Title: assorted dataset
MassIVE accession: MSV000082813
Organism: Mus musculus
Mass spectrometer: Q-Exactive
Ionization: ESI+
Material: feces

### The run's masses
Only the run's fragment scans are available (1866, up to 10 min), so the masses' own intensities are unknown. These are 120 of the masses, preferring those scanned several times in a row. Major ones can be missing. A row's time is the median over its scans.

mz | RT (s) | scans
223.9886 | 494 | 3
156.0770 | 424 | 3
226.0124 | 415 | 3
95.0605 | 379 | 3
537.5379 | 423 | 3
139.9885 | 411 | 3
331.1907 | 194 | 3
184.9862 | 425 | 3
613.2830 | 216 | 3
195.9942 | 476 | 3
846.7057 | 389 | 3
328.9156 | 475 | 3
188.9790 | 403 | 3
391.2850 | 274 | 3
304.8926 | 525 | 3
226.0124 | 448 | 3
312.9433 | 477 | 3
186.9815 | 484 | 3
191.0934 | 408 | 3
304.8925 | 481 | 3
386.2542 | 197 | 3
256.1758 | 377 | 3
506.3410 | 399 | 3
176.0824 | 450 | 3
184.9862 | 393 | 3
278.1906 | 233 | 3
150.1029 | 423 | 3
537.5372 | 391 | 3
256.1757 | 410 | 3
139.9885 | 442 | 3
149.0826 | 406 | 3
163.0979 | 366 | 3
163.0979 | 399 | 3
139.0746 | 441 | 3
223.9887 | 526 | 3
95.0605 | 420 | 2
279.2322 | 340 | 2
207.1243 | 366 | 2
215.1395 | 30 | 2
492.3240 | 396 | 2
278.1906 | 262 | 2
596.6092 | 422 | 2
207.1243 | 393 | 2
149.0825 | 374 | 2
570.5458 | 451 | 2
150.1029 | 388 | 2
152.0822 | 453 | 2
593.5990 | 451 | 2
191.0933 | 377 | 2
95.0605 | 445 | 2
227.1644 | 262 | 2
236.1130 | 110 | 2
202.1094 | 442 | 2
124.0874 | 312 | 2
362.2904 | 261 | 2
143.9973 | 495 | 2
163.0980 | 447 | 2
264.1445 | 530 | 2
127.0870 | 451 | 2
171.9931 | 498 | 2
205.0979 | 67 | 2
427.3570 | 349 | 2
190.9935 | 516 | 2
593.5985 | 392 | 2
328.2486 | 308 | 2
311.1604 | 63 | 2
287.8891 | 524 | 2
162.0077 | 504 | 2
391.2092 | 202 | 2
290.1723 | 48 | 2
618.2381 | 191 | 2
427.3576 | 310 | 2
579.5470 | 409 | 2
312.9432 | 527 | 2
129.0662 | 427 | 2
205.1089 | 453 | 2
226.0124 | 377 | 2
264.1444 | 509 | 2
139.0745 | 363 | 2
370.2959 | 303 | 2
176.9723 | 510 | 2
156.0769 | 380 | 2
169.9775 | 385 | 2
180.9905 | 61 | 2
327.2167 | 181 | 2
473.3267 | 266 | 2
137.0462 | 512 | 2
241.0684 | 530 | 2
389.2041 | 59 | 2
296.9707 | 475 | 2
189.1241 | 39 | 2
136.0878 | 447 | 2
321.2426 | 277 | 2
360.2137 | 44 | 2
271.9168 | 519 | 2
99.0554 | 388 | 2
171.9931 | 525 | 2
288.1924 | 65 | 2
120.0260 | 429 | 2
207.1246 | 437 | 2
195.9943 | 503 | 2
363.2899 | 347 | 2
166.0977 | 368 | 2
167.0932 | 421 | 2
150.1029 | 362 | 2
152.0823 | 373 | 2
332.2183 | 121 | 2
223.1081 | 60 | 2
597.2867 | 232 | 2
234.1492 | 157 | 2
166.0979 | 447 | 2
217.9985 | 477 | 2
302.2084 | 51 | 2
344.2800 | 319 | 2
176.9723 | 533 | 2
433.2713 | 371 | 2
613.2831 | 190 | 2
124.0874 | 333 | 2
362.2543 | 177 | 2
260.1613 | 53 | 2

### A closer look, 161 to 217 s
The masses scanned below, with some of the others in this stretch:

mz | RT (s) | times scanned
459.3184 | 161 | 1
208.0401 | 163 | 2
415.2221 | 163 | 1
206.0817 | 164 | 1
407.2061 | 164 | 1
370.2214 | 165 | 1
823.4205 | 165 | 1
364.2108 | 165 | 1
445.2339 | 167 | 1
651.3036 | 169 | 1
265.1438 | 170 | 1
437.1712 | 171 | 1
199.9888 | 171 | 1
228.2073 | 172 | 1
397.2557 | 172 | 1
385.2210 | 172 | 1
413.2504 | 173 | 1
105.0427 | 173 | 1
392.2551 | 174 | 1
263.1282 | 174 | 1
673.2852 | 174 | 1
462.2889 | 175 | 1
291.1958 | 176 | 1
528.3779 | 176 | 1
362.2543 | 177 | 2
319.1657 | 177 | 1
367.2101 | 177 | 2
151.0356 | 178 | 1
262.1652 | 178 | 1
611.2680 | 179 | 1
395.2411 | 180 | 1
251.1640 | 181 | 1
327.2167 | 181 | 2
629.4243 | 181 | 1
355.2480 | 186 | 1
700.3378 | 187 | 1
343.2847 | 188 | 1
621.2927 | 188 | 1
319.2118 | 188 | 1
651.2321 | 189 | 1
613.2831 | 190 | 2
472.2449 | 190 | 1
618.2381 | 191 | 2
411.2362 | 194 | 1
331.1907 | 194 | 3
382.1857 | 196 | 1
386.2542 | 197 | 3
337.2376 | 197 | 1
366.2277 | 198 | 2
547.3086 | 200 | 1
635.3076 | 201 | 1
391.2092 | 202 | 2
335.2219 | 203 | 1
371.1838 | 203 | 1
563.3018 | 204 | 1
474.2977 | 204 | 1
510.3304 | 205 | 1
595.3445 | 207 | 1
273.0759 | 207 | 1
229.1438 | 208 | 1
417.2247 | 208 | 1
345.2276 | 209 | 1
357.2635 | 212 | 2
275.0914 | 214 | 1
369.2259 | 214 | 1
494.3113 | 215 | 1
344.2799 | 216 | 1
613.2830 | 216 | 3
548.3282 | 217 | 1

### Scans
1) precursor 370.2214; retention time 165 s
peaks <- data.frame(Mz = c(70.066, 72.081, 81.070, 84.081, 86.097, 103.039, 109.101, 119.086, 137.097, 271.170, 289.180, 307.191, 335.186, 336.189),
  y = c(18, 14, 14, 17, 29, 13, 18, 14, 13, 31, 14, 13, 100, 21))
Precursor loses H2O + NH3 to 335.186. Small ions: 109.101 C8H13+, 86.097 C5H12N+, 84.081 C5H10N+, 72.081 C4H10N+, 70.066 C4H8N+. Candidate ion formulas, none certain: C19H32NO6+, score 0.33. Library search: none.

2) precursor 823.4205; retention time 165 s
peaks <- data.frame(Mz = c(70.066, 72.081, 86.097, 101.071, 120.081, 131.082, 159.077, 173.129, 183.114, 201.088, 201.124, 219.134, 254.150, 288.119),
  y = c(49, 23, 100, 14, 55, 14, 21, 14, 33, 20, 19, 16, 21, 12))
Assigned product ions: 120.081 C8H10N+, 86.097 C5H12N+, 70.066 C4H8N+. Ion formula probably C37H59N8O13+. Estimated probability 0.78.

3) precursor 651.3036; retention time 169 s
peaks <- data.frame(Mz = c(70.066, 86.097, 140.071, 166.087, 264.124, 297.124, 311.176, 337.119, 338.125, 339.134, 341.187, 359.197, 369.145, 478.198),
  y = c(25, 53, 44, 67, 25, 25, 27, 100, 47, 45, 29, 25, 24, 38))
Assigned ions: 478.198 C26H28N3O6+, 339.134 C19H19N2O4+, 337.119 C19H17N2O4+, 166.087 C9H12NO2+, 140.071 C7H10NO2+, 86.097 C5H12N+. Likely formula C34H42N4O9 ([M+H]+, ion C34H43N4O9+). Estimated probability 0.85.

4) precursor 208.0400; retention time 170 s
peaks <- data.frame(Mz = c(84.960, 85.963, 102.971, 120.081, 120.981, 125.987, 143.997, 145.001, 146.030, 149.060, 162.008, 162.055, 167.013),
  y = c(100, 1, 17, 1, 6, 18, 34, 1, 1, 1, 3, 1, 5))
Likely calcium adduct ion: CaC7H10N3O2+. Estimated probability 0.80.

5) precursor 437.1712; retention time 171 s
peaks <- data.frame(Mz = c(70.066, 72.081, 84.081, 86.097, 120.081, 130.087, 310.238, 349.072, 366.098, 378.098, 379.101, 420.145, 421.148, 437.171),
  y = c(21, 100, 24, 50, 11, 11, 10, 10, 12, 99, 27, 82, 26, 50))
Precursor loses NH3 to 420.145, C3H9N to 378.098. Fragments: 378.098 C21H16NO6+, 72.081 C4H10N+. Ion formula probably C24H25N2O6+. Estimated probability 0.82.

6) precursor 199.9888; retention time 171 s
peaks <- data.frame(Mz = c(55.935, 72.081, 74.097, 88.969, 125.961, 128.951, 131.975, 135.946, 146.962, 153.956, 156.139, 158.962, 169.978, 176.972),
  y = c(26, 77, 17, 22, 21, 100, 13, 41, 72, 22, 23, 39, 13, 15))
Reads as inorganic or metal-containing ion. Estimated probability 0.80.

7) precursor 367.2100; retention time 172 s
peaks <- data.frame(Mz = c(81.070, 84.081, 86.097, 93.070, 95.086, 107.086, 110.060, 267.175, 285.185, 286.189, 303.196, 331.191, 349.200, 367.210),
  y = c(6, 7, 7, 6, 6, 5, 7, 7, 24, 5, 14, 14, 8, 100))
Precursor loses H2O to 349.200. Small ions: 110.060 C6H8NO+, 93.070 C7H9+, 86.097 C5H12N+, 84.081 C5H10N+, 81.070 C6H9+. No formula scored well. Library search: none.

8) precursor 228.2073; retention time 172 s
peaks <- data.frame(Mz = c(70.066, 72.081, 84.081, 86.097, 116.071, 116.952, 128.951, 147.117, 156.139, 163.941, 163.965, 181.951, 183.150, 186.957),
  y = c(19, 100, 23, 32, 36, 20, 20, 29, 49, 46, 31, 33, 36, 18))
Precursor loses C2H7N to 183.150. Ion formula probably C12H26N3O+. This spectrum alone may not be enough to confirm it.

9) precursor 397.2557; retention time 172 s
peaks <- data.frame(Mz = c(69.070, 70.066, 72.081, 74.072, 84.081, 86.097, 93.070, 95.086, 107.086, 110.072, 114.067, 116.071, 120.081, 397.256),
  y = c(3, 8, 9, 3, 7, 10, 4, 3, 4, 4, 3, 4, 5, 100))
Small ions: 120.081 C8H10N+, 86.097 C5H12N+, 84.081 C5H10N+, 72.081 C4H10N+, 70.066 C4H8N+. Candidate ion formulas, none certain: C18H33N6O4+, score 0.54. If right, neutral C18H32N6O4, [M+H]+. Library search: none.

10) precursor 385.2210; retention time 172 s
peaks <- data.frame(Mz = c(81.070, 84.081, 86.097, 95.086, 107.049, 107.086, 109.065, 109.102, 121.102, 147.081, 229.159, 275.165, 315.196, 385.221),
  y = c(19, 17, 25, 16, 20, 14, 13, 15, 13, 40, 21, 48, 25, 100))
Small ions: 107.049 C7H7O+, 95.086 C7H11+, 86.097 C5H12N+, 84.081 C5H10N+, 81.070 C6H9+. No formula scored well. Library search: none.

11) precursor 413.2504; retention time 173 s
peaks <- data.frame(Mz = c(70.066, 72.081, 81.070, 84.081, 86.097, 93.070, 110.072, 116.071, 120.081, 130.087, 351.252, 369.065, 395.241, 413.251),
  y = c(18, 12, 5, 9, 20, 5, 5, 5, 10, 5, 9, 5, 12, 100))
Precursor loses H2O to 395.241. Small ions: 120.081 C8H10N+, 86.097 C5H12N+, 84.081 C5H10N+, 72.081 C4H10N+, 70.066 C4H8N+. Candidate ion formulas, none certain: C17H37N2O9+, score 0.23. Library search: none.

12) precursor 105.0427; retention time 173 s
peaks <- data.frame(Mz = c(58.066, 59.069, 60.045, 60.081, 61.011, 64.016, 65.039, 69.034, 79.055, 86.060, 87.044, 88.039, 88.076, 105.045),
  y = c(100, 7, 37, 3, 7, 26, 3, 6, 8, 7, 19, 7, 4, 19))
Composition C4H6N2Na+; not identified further. Another ion of the same compound would help confirm this. Some main peaks are unassigned, so the spectrum may be mixed.

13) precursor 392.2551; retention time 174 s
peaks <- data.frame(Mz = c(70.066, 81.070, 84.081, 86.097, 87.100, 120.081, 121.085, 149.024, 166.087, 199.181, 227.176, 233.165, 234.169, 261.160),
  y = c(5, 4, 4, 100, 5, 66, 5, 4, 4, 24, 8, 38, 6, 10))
Tentatively Phe-Leu-Ile, CCC(C)C(NC(=O)C(CC(C)C)NC(=O)C(N)Cc1ccccc1)C(=O)O or a related isomer (C21H33N3O4, [M+H]+). Estimated probability 0.52. Class: Polypeptides.

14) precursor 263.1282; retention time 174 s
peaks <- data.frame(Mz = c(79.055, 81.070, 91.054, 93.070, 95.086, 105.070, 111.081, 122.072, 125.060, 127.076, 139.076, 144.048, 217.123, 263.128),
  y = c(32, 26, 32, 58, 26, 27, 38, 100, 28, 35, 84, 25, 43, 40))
Precursor loses CH2O2 to 217.123. Small ions: 139.076 C8H11O2+, 127.076 C7H11O2+, 122.072 C6H8N3+, 111.081 C7H11O+, 93.070 C7H9+. No formula scored well. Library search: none.

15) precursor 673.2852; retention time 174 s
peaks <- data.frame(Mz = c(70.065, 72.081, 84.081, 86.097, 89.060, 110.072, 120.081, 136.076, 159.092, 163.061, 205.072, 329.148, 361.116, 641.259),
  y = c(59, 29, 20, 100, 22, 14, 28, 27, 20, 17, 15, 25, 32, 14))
Comes out with scan 3, and together they fit one molecule, C34H42N4O9, as [M+H]+ there and [M+Na]+ here. The ion is then C34H42N4NaO9+.

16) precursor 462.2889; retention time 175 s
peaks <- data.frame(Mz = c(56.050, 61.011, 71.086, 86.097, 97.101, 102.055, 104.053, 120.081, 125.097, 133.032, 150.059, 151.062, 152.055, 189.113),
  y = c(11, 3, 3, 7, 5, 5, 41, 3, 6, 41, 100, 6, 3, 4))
Fragment formulas: 150.059 C5H12NO2S+, 133.032 C5H9O2S+, 104.053 C4H10NS+. Ion formula probably C23H44NO6S+. Estimated probability 0.72.

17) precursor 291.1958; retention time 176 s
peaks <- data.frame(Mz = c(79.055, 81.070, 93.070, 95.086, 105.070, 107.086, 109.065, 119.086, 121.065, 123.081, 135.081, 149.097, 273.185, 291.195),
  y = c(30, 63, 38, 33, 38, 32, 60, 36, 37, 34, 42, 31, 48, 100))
Precursor loses H2O to 273.185. Small ions: 135.081 C9H11O+, 109.065 C7H9O+, 105.070 C8H9+, 93.070 C7H9+, 81.070 C6H9+. No formula scored well. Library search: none.

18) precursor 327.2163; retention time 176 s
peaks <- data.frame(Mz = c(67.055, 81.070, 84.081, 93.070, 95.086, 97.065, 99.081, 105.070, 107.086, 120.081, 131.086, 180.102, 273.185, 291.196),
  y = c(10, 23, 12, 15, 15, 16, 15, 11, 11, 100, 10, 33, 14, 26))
Precursor loses 2 H2O to 291.196, 3 H2O to 273.185. Small ions: 120.081 C8H10N+, 99.081 C6H11O+, 97.065 C6H9O+, 93.070 C7H9+, 81.070 C6H9+. No formula scored well. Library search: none.

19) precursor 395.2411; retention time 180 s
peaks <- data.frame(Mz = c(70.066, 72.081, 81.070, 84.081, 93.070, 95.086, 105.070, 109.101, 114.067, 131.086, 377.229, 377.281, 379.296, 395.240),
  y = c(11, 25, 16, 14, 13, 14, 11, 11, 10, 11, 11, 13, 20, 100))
Small ions: 95.086 C7H11+, 93.070 C7H9+, 84.081 C5H10N+, 81.070 C6H9+, 72.081 C4H10N+. No formula scored well. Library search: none.

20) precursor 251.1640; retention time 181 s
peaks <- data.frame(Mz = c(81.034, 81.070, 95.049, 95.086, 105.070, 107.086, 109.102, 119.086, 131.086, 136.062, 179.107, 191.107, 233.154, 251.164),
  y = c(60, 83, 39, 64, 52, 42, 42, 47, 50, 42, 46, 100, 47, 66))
Precursor loses H2O to 233.154. Small ions: 131.086 C10H11+, 105.070 C8H9+, 95.086 C7H11+, 81.070 C6H9+, 81.034 C5H5O+. No formula scored well. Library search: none.

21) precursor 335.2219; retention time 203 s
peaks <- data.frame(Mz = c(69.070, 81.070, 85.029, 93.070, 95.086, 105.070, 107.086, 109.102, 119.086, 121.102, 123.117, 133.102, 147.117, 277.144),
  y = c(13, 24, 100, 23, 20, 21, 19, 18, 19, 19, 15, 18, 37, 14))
Assigned ions: 147.117 C11H15+, 105.070 C8H9+, 95.086 C7H11+, 93.070 C7H9+, 85.029 C4H5O2+, 81.070 C6H9+. Composition C20H31O4+; not identified further. Estimated probability 1.00.

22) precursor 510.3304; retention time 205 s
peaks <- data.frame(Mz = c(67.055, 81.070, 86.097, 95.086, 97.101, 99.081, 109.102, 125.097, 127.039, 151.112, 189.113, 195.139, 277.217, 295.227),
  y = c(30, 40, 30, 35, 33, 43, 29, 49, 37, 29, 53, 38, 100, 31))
Composition C24H48NO10+; not identified further. Estimated probability 0.90.

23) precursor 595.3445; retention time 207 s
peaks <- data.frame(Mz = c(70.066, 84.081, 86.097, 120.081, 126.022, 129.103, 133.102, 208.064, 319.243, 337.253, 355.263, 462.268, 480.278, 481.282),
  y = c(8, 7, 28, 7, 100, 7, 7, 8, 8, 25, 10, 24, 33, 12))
Small ions: 133.102 C10H13+, 120.081 C8H10N+, 86.097 C5H12N+, 84.081 C5H10N+, 70.066 C4H8N+. No formula scored well. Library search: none.

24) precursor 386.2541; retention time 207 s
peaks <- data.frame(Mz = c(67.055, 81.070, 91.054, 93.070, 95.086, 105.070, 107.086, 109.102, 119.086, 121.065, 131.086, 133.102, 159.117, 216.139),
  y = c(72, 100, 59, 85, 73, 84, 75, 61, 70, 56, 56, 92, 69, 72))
Composition C20H36NO6+; not identified further. Estimated probability 1.00.

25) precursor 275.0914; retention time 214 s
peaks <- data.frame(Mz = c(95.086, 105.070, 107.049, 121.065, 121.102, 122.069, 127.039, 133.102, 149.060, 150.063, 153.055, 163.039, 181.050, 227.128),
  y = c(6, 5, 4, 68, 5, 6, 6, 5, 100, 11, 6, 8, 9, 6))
Likely formula C15H14O5 ([M+H]+, ion C15H15O5+). Estimated probability 0.96. Class: Stilbenes.
Chance of each structure for C15H14O5 [M+H]+:
- 0.27 6'-Hydroxy-O-desmethylangolensin, CC(C(=O)c1c(O)cc(O)cc1O)c1ccc(O)cc1
- 0.17 3'-Hydroxy-O-desmethylangolensin, CC(C(=O)c1ccc(O)c(O)c1O)c1ccc(O)cc1
- 0.14 5'-Hydroxy-O-desmethylangolensin, CC(C(=O)c1cc(O)c(O)cc1O)c1ccc(O)cc1
- 0.04 2,5-dihydroxy-4-[1-(4-hydroxyphenyl)ethyl]benzoic acid, CC(c1ccc(O)cc1)c1cc(O)c(C(=O)O)cc1O
- 0.38 something else

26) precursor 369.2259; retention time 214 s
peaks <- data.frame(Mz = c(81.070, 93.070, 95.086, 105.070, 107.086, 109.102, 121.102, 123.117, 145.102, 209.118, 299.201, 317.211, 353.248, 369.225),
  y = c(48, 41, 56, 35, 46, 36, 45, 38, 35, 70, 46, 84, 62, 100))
Small ions: 121.102 C9H13+, 107.086 C8H11+, 95.086 C7H11+, 93.070 C7H9+, 81.070 C6H9+. No formula scored well. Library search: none.

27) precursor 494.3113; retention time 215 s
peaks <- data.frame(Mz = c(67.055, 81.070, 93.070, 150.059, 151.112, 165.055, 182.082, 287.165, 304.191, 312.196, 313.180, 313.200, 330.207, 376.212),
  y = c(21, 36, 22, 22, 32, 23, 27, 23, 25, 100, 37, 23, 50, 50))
Likely formula C27H43NO7 ([M+H]+, ion C27H44NO7+). This scan alone may not settle the call. Estimated probability 0.81.

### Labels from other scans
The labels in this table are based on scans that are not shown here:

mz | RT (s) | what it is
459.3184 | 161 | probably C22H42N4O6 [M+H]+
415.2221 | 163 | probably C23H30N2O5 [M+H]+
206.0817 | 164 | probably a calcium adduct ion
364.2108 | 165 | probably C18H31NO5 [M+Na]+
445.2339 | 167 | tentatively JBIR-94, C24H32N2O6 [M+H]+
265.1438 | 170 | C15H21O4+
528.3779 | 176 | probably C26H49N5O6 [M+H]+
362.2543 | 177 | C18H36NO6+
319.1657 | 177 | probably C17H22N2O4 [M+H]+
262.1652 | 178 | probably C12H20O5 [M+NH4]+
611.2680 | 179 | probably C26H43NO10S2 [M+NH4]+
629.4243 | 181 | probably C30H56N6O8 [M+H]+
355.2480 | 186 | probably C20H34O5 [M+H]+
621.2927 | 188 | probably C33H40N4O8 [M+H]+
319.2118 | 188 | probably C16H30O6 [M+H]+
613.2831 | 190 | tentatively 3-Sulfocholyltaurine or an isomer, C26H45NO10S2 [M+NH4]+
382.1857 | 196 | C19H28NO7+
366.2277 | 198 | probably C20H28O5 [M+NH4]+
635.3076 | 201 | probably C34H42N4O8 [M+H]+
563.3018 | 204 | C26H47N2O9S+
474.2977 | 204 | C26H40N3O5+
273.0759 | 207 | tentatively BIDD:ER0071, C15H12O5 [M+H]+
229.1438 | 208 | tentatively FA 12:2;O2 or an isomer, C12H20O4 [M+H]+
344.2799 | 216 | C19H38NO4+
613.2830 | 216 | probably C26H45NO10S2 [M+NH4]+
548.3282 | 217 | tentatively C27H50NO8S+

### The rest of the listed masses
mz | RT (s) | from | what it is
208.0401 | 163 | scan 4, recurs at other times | probably a calcium adduct ion (perhaps background, or a peak's tail)
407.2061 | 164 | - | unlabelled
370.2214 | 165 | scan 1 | unlabelled
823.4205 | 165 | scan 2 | tentatively C37H59N8O13+
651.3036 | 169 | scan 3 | probably C34H42N4O9 [M+H]+
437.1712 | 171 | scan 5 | tentatively C24H25N2O6+
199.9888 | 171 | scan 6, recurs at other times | probably an inorganic or metal-containing ion (perhaps background, or a peak's tail)
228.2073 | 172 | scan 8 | tentatively C12H26N3O+
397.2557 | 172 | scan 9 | unlabelled
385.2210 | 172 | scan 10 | unlabelled
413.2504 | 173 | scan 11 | unlabelled
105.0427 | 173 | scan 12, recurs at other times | probably C4H6N2Na+ (the spectrum may be mixed) (perhaps background, or a peak's tail)
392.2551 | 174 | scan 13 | tentatively Phe-Leu-Ile or an isomer, C21H33N3O4 [M+H]+
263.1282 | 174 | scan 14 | unlabelled
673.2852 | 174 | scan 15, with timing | probably [M+Na]+ of the molecule that gives 651.3036 (C34H42N4O9)
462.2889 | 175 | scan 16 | tentatively C23H44NO6S+
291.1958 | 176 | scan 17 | unlabelled
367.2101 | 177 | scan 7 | unlabelled
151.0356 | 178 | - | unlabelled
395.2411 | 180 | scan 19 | unlabelled
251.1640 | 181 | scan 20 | unlabelled
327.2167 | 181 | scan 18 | unlabelled
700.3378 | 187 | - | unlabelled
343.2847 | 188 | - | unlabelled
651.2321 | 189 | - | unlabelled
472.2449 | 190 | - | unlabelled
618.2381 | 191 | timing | probably [M+Na]+ of the molecule that gives 613.2831 (tentatively 3-Sulfocholyltaurine or an isomer)
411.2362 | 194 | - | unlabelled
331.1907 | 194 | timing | probably [M+H-H2O]+ of the molecule that gives 366.2277 (C20H28O5)
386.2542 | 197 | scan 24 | C20H36NO6+
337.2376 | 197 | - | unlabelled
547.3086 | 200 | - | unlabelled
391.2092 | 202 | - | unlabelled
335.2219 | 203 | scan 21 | C20H31O4+
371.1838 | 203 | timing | probably [M+Na]+ of the molecule that gives 366.2277 (C20H28O5)
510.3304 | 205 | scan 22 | C24H48NO10+
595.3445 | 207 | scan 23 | unlabelled
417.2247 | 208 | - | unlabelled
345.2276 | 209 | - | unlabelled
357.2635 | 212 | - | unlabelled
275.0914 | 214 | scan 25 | probably C15H14O5 [M+H]+
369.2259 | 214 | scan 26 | unlabelled
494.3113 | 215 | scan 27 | probably C27H43NO7 [M+H]+

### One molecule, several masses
- At 169 s, 2 masses probably come from one molecule, C34H42N4O9: 651.3036 [M+H]+ and 673.2852 [M+Na]+.
- At 190 s, 2 masses probably come from one molecule, tentatively 3-Sulfocholyltaurine or an isomer (C26H45NO10S2): 613.2831 [M+NH4]+ and 618.2381 [M+Na]+.
- At 198 s, 3 masses probably come from one molecule, C20H28O5: 366.2277 [M+NH4]+, 371.1838 [M+Na]+ and 331.1907 [M+H-H2O]+.